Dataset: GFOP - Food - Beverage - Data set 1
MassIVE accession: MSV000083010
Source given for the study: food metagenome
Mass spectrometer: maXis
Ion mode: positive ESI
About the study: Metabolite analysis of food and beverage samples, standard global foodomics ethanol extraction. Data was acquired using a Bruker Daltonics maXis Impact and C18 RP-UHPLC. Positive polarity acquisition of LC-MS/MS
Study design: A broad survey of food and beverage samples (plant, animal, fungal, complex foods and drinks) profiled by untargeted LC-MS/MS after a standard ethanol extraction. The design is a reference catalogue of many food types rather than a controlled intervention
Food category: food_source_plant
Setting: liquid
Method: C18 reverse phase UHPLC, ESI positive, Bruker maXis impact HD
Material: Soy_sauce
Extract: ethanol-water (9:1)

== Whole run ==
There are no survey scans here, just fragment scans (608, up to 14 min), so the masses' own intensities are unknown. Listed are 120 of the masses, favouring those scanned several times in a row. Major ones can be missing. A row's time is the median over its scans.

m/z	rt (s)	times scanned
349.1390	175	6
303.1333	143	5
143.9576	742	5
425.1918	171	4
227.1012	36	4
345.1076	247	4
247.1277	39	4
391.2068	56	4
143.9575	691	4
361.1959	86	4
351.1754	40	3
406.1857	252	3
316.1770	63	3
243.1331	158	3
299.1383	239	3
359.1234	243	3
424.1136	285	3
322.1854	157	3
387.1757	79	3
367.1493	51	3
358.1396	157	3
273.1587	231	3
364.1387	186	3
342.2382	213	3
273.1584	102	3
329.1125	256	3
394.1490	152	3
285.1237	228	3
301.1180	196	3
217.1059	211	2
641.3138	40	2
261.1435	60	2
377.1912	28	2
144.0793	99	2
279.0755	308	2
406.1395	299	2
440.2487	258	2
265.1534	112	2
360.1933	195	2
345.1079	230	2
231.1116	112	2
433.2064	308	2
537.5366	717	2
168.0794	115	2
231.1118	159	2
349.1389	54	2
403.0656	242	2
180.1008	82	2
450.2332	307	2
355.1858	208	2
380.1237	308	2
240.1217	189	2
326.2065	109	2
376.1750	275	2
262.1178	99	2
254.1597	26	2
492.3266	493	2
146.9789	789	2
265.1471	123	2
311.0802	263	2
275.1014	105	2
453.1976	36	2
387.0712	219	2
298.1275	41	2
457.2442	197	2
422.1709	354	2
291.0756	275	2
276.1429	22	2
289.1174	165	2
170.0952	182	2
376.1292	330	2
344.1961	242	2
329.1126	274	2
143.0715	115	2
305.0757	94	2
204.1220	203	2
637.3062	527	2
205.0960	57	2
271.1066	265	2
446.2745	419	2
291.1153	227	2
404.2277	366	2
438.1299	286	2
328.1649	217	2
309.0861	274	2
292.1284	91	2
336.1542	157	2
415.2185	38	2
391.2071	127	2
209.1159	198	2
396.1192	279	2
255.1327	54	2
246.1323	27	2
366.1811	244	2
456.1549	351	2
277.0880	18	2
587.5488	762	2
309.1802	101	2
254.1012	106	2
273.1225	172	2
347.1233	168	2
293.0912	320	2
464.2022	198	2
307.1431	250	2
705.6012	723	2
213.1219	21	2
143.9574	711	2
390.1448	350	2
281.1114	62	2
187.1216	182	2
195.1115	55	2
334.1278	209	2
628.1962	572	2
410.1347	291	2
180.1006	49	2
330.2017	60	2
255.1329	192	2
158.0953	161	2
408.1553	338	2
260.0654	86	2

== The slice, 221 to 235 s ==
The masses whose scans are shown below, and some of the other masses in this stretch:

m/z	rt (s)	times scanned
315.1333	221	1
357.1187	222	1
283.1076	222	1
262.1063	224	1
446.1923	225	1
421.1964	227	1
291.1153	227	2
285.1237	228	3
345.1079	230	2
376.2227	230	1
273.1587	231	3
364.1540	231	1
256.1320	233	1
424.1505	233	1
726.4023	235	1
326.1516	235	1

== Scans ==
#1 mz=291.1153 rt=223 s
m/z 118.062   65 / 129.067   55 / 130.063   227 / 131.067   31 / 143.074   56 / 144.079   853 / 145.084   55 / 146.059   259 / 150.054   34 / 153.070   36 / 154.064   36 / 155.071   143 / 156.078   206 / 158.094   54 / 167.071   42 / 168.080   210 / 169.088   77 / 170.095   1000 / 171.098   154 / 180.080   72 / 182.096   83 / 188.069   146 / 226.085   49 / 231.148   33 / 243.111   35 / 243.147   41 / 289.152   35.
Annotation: Ion C15H19N2O2S+, likely [M+H]+ of C15H18N2O2S; structure open.
Assigned peaks: 130.063: C9H8N+; 144.079: C10H10N+; 146.059: C9H8NO+; 155.071: C11H9N+•; 168.080: C12H10N+; 170.095: C12H12N+; 180.080: C13H10N+; 182.096: C13H12N+; 188.069: C11H10NO2+; 226.085: C14H12NO2+; 243.147: C15H19N2O+ (loss of OS)
Structure candidates for C15H18N2O2S [M+H]+, most likely first: CSCCC1NC(C(=O)O)Cc2c1[nH]c1ccccc21 (in silico) 0.18; none of these 0.82

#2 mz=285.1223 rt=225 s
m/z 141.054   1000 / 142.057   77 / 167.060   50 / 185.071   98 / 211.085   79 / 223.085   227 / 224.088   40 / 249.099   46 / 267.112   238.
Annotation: The ion is C16H17N2O3+. Class: Harmala alkaloids. A better scan would help confirm this.
Assigned peaks: 141.054: C7H9O3+; 167.060: C11H7N2+; 211.085: C13H11N2O+ (loss of C3H6O2); 223.085: C14H11N2O+ (loss of C2H6O2); 249.099: C16H13N2O+ (loss of 2 H2O); 267.112: C16H15N2O2+ (loss of H2O)

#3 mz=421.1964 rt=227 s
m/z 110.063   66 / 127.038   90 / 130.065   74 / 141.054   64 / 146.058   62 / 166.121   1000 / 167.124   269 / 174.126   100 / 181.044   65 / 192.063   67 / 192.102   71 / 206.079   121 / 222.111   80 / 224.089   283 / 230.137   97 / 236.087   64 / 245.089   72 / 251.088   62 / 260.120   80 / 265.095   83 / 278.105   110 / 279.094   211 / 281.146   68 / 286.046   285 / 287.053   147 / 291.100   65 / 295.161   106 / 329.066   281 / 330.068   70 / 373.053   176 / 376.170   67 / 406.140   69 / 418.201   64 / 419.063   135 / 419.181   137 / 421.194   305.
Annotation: By mass alone: 174.126 C12H16N+, 130.065 C9H8N+.

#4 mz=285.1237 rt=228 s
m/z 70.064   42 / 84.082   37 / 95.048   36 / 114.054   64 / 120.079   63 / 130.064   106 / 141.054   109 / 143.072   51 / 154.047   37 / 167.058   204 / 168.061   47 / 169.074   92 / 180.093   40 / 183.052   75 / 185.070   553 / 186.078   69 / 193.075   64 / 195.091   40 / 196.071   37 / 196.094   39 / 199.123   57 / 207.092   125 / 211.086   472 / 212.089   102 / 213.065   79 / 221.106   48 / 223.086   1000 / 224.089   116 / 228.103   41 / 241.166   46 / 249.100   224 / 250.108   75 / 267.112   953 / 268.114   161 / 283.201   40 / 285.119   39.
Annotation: Ion C16H17N2O3+, likely [M+H]+ of C16H16N2O3; structure open. Class: Harmala alkaloids.
Assigned peaks: 70.064: C4H8N+; 114.054: C5H8NO2+; 120.079: C8H10N+; 130.064: C9H8N+; 141.054: C7H9O3+; 167.058: C11H7N2+; 169.074: C11H9N2+; 185.070: C11H9N2O+; 193.075: C13H9N2+ (loss of C3H8O3); 211.086: C13H11N2O+ (loss of C3H6O2); 213.065: C12H9N2O2+ (loss of C4H8O); 221.106: C15H13N2+ (loss of CH2O2 + H2O); 223.086: C14H11N2O+ (loss of C2H6O2); 249.100: C16H13N2O+ (loss of 2 H2O); 267.112: C16H15N2O2+ (loss of H2O); 285.119: precursor
Structure candidates for C16H16N2O3 [M+H]+, most likely first: Fusarindole D, O=C(CCC(O)CO)c1nccc2c1[nH]c1ccccc12 0.18; CC(O)C(O)CC(=O)c1nccc2c1[nH]c1ccccc12 (in silico) 0.13; Fusarindole E, O=C(c1nccc2c1[nH]c1ccccc12)C(O)CCCO 0.06; none of these 0.63

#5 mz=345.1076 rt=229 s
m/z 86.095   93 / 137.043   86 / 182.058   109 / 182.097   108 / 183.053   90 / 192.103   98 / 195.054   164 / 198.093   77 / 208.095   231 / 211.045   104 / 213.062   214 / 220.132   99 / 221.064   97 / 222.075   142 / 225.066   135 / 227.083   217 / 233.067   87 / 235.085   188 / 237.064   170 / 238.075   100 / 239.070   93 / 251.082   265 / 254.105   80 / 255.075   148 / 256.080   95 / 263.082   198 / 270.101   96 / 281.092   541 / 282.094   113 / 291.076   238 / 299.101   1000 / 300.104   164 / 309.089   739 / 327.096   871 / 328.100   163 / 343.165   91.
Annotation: Ion C17H17N2O6+, likely [M+H]+ of C17H16N2O6; structure open. Class: Harmala alkaloids.
Assigned peaks: 137.043: C4H9O5+; 182.058: C12H8NO+; 183.053: C11H7N2O+; 195.054: C12H7N2O+; 208.095: C11H14NO3+; 211.045: C9H9NO5+•; 213.062: C9H11NO5+•; 222.075: C11H12NO4+; 225.066: C13H9N2O2+; 233.067: C15H9N2O+; 235.085: C15H11N2O+; 237.064: C14H9N2O2+; 239.070: C15H11O3+; 255.075: C14H11N2O3+ (loss of C3H6O3); 256.080: C11H14NO6+ (loss of C6H3N); 281.092: C16H13N2O3+ (loss of CH2O2 + H2O); 299.101: C16H15N2O4+ (loss of CH2O2); 327.096: C17H15N2O5+ (loss of H2O)

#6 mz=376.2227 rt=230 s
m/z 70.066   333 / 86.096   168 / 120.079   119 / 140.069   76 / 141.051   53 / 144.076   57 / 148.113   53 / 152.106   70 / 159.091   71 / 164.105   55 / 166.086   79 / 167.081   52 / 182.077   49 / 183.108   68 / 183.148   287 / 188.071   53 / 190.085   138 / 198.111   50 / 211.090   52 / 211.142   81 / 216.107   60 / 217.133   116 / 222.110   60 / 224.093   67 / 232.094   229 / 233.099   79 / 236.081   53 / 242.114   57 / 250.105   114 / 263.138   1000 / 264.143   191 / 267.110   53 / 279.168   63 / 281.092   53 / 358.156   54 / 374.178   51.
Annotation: Tentative composition C20H30N3O4+.
Assigned peaks: 70.066: C4H8N+; 86.096: C5H12N+; 120.079: C8H10N+; 140.069: C7H10NO2+; 144.076: C5H10N3O2+; 152.106: C9H14NO+; 159.091: C10H11N2+; 164.105: C10H14NO+; 166.086: C9H12NO2+; 167.081: C8H11N2O2+; 183.148: C10H19N2O+; 190.085: C11H12NO2+; 198.111: C10H16NO3+; 211.142: C11H19N2O2+; 217.133: C13H17N2O+; 222.110: C12H16NO3+; 232.094: C13H14NO3+; 250.105: C13H16NO4+; 263.138: C14H19N2O3+; 279.168: C15H23N2O3+ (loss of C5H7NO)
Structure candidates for C20H29N3O4 [M+H]+, most likely first: Ile-Pro-Phe, CCC(C)C(N)C(=O)N1CCCC1C(=O)NC(Cc1ccccc1)C(=O)O 0.39; Leu-Pro-Phe, CC(C)CC(N)C(=O)N1CCCC1C(=O)NC(Cc1ccccc1)C(=O)O 0.06; none of these 0.55

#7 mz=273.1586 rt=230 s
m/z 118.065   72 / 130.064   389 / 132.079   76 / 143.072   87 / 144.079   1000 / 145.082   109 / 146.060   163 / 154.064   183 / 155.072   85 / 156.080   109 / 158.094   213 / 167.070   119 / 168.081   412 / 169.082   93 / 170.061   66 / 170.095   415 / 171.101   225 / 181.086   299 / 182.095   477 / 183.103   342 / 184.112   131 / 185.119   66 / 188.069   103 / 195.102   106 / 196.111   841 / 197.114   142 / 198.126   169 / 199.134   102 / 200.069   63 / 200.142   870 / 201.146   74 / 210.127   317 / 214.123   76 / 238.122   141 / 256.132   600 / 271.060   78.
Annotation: Ion C16H21N2O2+, likely [M+H]+ of C16H20N2O2; structure open.
Assigned peaks: 118.065: C8H8N+; 130.064: C9H8N+; 132.079: C9H10N+; 144.079: C10H10N+; 146.060: C9H8NO+; 154.064: C11H8N+; 156.080: C11H10N+; 168.081: C12H10N+; 170.095: C12H12N+; 181.086: C13H11N+•; 182.095: C13H12N+ (loss of C3H9NO2); 183.103: C13H13N+•; 184.112: C13H14N+ (loss of C3H7NO2); 188.069: C11H10NO2+ (loss of C5H11N); 195.102: C14H13N+•; 196.111: C14H14N+ (loss of C2H7NO2); 198.126: C14H16N+ (loss of C2H5NO2); 199.134: C14H17N+•; 200.069: C12H10NO2+ (loss of C4H11N); 200.142: C14H18N+ (loss of C2H3NO2); 210.127: C15H16N+ (loss of CH5NO2); 238.122: C16H16NO+ (loss of H2O + NH3); 256.132: C16H18NO2+ (loss of NH3)
Structure candidates for C16H20N2O2 [M+H]+, most likely first: CC(C)CC1NC(C(=O)O)Cc2c1[nH]c1ccccc21 0.25; CCCCC1NC(C(=O)O)Cc2c1[nH]c1ccccc21 0.06; CC(C)=CCc1[nH]c2ccccc2c1CC(N)C(=O)O 0.04; none of these 0.65

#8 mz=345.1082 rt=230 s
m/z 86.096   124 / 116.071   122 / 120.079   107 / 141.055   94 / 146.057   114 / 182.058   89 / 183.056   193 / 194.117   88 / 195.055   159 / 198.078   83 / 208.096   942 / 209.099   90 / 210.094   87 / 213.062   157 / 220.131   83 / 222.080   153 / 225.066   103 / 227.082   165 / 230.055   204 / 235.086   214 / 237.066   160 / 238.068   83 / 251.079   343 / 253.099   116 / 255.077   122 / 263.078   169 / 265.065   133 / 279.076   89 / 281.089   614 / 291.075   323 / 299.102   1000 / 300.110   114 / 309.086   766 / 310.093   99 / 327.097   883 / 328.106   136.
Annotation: Ion C17H17N2O6+, likely [M+H]+ of C17H16N2O6; structure open. A better scan would help confirm this.
Assigned peaks: 182.058: C12H8NO+; 195.055: C12H7N2O+; 208.096: C11H14NO3+; 213.062: C9H11NO5+•; 230.055: C13H10O4+•; 235.086: C15H11N2O+; 238.068: C11H12NO5+; 251.079: C15H11N2O2+ (loss of C2H6O4); 263.078: C16H11N2O2+; 279.076: C16H11N2O3+; 281.089: C16H13N2O3+ (loss of CH2O2 + H2O); 291.075: C17H11N2O3+ (loss of 3 H2O); 299.102: C16H15N2O4+ (loss of CH2O2); 300.110: C16H16N2O4+•; 309.086: C17H13N2O4+ (loss of 2 H2O); 327.097: C17H15N2O5+ (loss of H2O)

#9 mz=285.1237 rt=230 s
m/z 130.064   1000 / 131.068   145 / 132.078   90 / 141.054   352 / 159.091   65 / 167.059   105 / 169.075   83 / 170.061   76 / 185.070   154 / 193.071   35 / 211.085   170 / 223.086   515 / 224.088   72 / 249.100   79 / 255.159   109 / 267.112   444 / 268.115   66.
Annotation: Ion C16H17N2O3+, likely [M+H]+ of C16H16N2O3; structure open. A better scan would help confirm this.
Assigned peaks: 130.064: C9H8N+; 141.054: C7H9O3+; 159.091: C10H11N2+; 167.059: C11H7N2+; 169.075: C11H9N2+; 185.070: C11H9N2O+; 211.085: C13H11N2O+ (loss of C3H6O2); 223.086: C14H11N2O+ (loss of C2H6O2); 249.100: C16H13N2O+ (loss of 2 H2O); 267.112: C16H15N2O2+ (loss of H2O)
Structure candidates for C16H16N2O3 [M+H]+, most likely first: Fusarindole D, O=C(CCC(O)CO)c1nccc2c1[nH]c1ccccc12 0.16; CC(O)C(O)CC(=O)c1nccc2c1[nH]c1ccccc12 (in silico) 0.12; Fusarindole E, O=C(c1nccc2c1[nH]c1ccccc12)C(O)CCCO 0.05; none of these 0.67

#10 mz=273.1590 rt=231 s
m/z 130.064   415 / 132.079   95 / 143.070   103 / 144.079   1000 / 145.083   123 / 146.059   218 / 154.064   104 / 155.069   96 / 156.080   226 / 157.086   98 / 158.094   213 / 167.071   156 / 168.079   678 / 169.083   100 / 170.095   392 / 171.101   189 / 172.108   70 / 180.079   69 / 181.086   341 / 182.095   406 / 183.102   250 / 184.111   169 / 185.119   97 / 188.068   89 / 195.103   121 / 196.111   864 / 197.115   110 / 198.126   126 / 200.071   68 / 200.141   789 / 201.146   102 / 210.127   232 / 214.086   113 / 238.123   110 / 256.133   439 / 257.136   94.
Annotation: Ion C16H21N2O2+, likely [M+H]+ of C16H20N2O2; structure open.
Assigned peaks: 130.064: C9H8N+; 132.079: C9H10N+; 144.079: C10H10N+; 146.059: C9H8NO+; 154.064: C11H8N+; 156.080: C11H10N+; 158.094: C11H12N+; 167.071: C12H9N+•; 168.079: C12H10N+; 170.095: C12H12N+; 180.079: C13H10N+; 181.086: C13H11N+•; 182.095: C13H12N+ (loss of C3H9NO2); 183.102: C13H13N+•; 184.111: C13H14N+ (loss of C3H7NO2); 188.068: C11H10NO2+ (loss of C5H11N); 195.103: C14H13N+•; 196.111: C14H14N+ (loss of C2H7NO2); 198.126: C14H16N+ (loss of C2H5NO2); 200.141: C14H18N+ (loss of C2H3NO2); 210.127: C15H16N+ (loss of CH5NO2); 214.086: C13H12NO2+ (loss of C3H9N); 256.133: C16H18NO2+ (loss of NH3)
Structure candidates for C16H20N2O2 [M+H]+, most likely first: CC(C)CC1NC(C(=O)O)Cc2c1[nH]c1ccccc21 0.25; CCCCC1NC(C(=O)O)Cc2c1[nH]c1ccccc21 0.06; CC(C)=CCc1[nH]c2ccccc2c1CC(N)C(=O)O 0.04; none of these 0.65

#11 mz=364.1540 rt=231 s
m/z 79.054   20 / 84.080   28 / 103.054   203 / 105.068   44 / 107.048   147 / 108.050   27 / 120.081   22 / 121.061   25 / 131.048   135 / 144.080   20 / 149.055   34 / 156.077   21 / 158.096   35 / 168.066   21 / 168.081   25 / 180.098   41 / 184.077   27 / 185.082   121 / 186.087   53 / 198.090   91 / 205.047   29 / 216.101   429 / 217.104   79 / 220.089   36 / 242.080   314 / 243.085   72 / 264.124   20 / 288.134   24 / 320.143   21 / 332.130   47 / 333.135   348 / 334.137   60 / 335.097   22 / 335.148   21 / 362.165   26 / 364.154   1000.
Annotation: Tentative composition C22H22NO4+.
Assigned peaks: 79.054: C6H7+; 84.080: C5H10N+; 103.054: C8H7+; 107.048: C7H7O+; 120.081: C8H10N+; 131.048: C9H7O+; 144.080: C10H10N+; 158.096: C11H12N+; 185.082: C12H11NO+•; 198.090: C13H12NO+; 205.047: C11H9O4+; 216.101: C13H14NO2+; 242.080: C14H12NO3+; 333.135: C21H19NO3+•; 364.154: precursor

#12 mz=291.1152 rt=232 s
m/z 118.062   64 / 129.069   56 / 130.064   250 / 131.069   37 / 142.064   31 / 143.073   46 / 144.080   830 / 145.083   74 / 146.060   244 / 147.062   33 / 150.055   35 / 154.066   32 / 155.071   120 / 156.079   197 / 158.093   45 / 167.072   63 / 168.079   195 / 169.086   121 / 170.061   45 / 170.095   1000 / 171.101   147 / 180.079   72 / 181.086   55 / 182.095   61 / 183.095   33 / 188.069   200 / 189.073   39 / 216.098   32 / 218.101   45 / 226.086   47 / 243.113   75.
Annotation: Ion C15H19N2O2S+, likely [M+H]+ of C15H18N2O2S; structure open.
Assigned peaks: 129.069: C10H9+; 130.064: C9H8N+; 144.080: C10H10N+; 146.060: C9H8NO+; 155.071: C11H9N+•; 156.079: C11H10N+; 168.079: C12H10N+; 169.086: C12H11N+•; 170.061: C8H12NOS+; 170.095: C12H12N+; 180.079: C13H10N+; 182.095: C13H12N+; 188.069: C11H10NO2+; 226.086: C14H12NO2+
Structure candidates for C15H18N2O2S [M+H]+, most likely first: CSCCC1NC(C(=O)O)Cc2c1[nH]c1ccccc21 (in silico) 0.18; none of these 0.82

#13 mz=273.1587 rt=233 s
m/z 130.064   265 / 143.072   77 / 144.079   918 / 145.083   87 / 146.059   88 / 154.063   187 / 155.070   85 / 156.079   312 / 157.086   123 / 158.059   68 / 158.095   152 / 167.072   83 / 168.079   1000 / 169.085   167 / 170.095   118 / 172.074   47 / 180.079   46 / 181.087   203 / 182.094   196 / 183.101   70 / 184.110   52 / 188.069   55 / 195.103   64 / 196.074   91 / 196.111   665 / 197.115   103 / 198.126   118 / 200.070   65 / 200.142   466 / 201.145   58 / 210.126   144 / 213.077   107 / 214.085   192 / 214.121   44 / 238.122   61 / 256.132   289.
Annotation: Ion C16H21N2O2+, likely [M+H]+ of C16H20N2O2; structure open.
Assigned peaks: 130.064: C9H8N+; 144.079: C10H10N+; 146.059: C9H8NO+; 154.063: C11H8N+; 156.079: C11H10N+; 157.086: C11H11N+•; 158.059: C10H8NO+; 158.095: C11H12N+; 168.079: C12H10N+; 170.095: C12H12N+; 172.074: C11H10NO+; 180.079: C13H10N+; 181.087: C13H11N+•; 182.094: C13H12N+ (loss of C3H9NO2); 184.110: C13H14N+ (loss of C3H7NO2); 188.069: C11H10NO2+ (loss of C5H11N); 196.074: C13H10NO+; 196.111: C14H14N+ (loss of C2H7NO2); 198.126: C14H16N+ (loss of C2H5NO2); 200.070: C12H10NO2+ (loss of C4H11N); 200.142: C14H18N+ (loss of C2H3NO2); 210.126: C15H16N+ (loss of CH5NO2); 213.077: C13H11NO2+•; 214.085: C13H12NO2+ (loss of C3H9N); 214.121: C14H16NO+ (loss of C2H5NO); 238.122: C16H16NO+ (loss of H2O + NH3); 256.132: C16H18NO2+ (loss of NH3)
Structure candidates for C16H20N2O2 [M+H]+, most likely first: CC(C)CC1NC(C(=O)O)Cc2c1[nH]c1ccccc21 0.25; CCCCC1NC(C(=O)O)Cc2c1[nH]c1ccccc21 0.06; CC(C)=CCc1[nH]c2ccccc2c1CC(N)C(=O)O 0.04; none of these 0.65

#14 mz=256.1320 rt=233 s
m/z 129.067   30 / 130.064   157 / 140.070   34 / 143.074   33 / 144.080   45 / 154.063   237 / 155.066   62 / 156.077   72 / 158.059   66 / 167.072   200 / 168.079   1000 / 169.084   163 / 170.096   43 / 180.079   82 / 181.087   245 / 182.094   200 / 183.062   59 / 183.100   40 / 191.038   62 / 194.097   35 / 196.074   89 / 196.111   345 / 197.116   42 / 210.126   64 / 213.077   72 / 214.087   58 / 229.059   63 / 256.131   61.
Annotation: Elutes with scan 7, and the two masses fit one molecule, C16H20N2O2, as [M+H]+ there and [M+H-NH3]+ here. So this ion is probably C16H18NO2+.
Assigned peaks: 130.064: C9H8N+; 144.080: C10H10N+; 154.063: C11H8N+; 158.059: C10H8NO+ (loss of C6H10O); 167.072: C12H9N+•; 168.079: C12H10N+ (loss of C4H8O2); 170.096: C12H12N+ (loss of C4H6O2); 180.079: C13H10N+ (loss of C3H8O2); 181.087: C13H11N+•; 182.094: C13H12N+ (loss of C3H6O2); 196.074: C13H10NO+ (loss of C3H8O); 196.111: C14H14N+ (loss of C2H4O2); 210.126: C15H16N+ (loss of CH2O2); 256.131: precursor

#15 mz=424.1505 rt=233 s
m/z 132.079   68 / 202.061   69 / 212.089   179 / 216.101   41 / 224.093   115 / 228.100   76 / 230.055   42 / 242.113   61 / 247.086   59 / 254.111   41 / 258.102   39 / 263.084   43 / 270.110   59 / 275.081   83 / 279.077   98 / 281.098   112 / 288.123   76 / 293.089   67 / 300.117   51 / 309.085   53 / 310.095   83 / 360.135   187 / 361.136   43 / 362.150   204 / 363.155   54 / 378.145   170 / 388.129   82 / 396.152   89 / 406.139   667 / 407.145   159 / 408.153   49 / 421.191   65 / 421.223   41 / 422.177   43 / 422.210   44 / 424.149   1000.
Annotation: Candidate ion formulas, none certain: C20H27NO7P+, score 0.47; C21H27ClNO6+, score 0.19; C25H23NNaO4+, score 0.18. Precursor loses H2O to 406.139, 2 H2O to 388.129, CH2O2 to 378.145, CH2O2 + H2O to 360.135.

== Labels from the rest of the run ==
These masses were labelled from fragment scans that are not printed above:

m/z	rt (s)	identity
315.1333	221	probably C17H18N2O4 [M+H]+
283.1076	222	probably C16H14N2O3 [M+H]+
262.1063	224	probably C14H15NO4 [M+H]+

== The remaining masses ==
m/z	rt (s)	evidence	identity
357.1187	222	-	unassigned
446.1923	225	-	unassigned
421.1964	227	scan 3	unassigned
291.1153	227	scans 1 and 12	probably C15H18N2O2S [M+H]+
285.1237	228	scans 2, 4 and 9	probably C16H16N2O3 [M+H]+
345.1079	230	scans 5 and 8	probably C17H16N2O6 [M+H]+
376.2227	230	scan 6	tentatively C20H30N3O4+
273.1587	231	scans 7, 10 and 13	probably C16H20N2O2 [M+H]+
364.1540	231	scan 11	tentatively C22H22NO4+
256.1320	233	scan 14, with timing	probably [M+H-NH3]+ of the molecule that gives 273.1587 (C16H20N2O2)
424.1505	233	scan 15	unassigned
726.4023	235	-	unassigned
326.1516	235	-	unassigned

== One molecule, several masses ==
- At 231 s, 2 masses probably come from one molecule, C16H20N2O2: 273.1587 [M+H]+ and 256.1320 [M+H-NH3]+.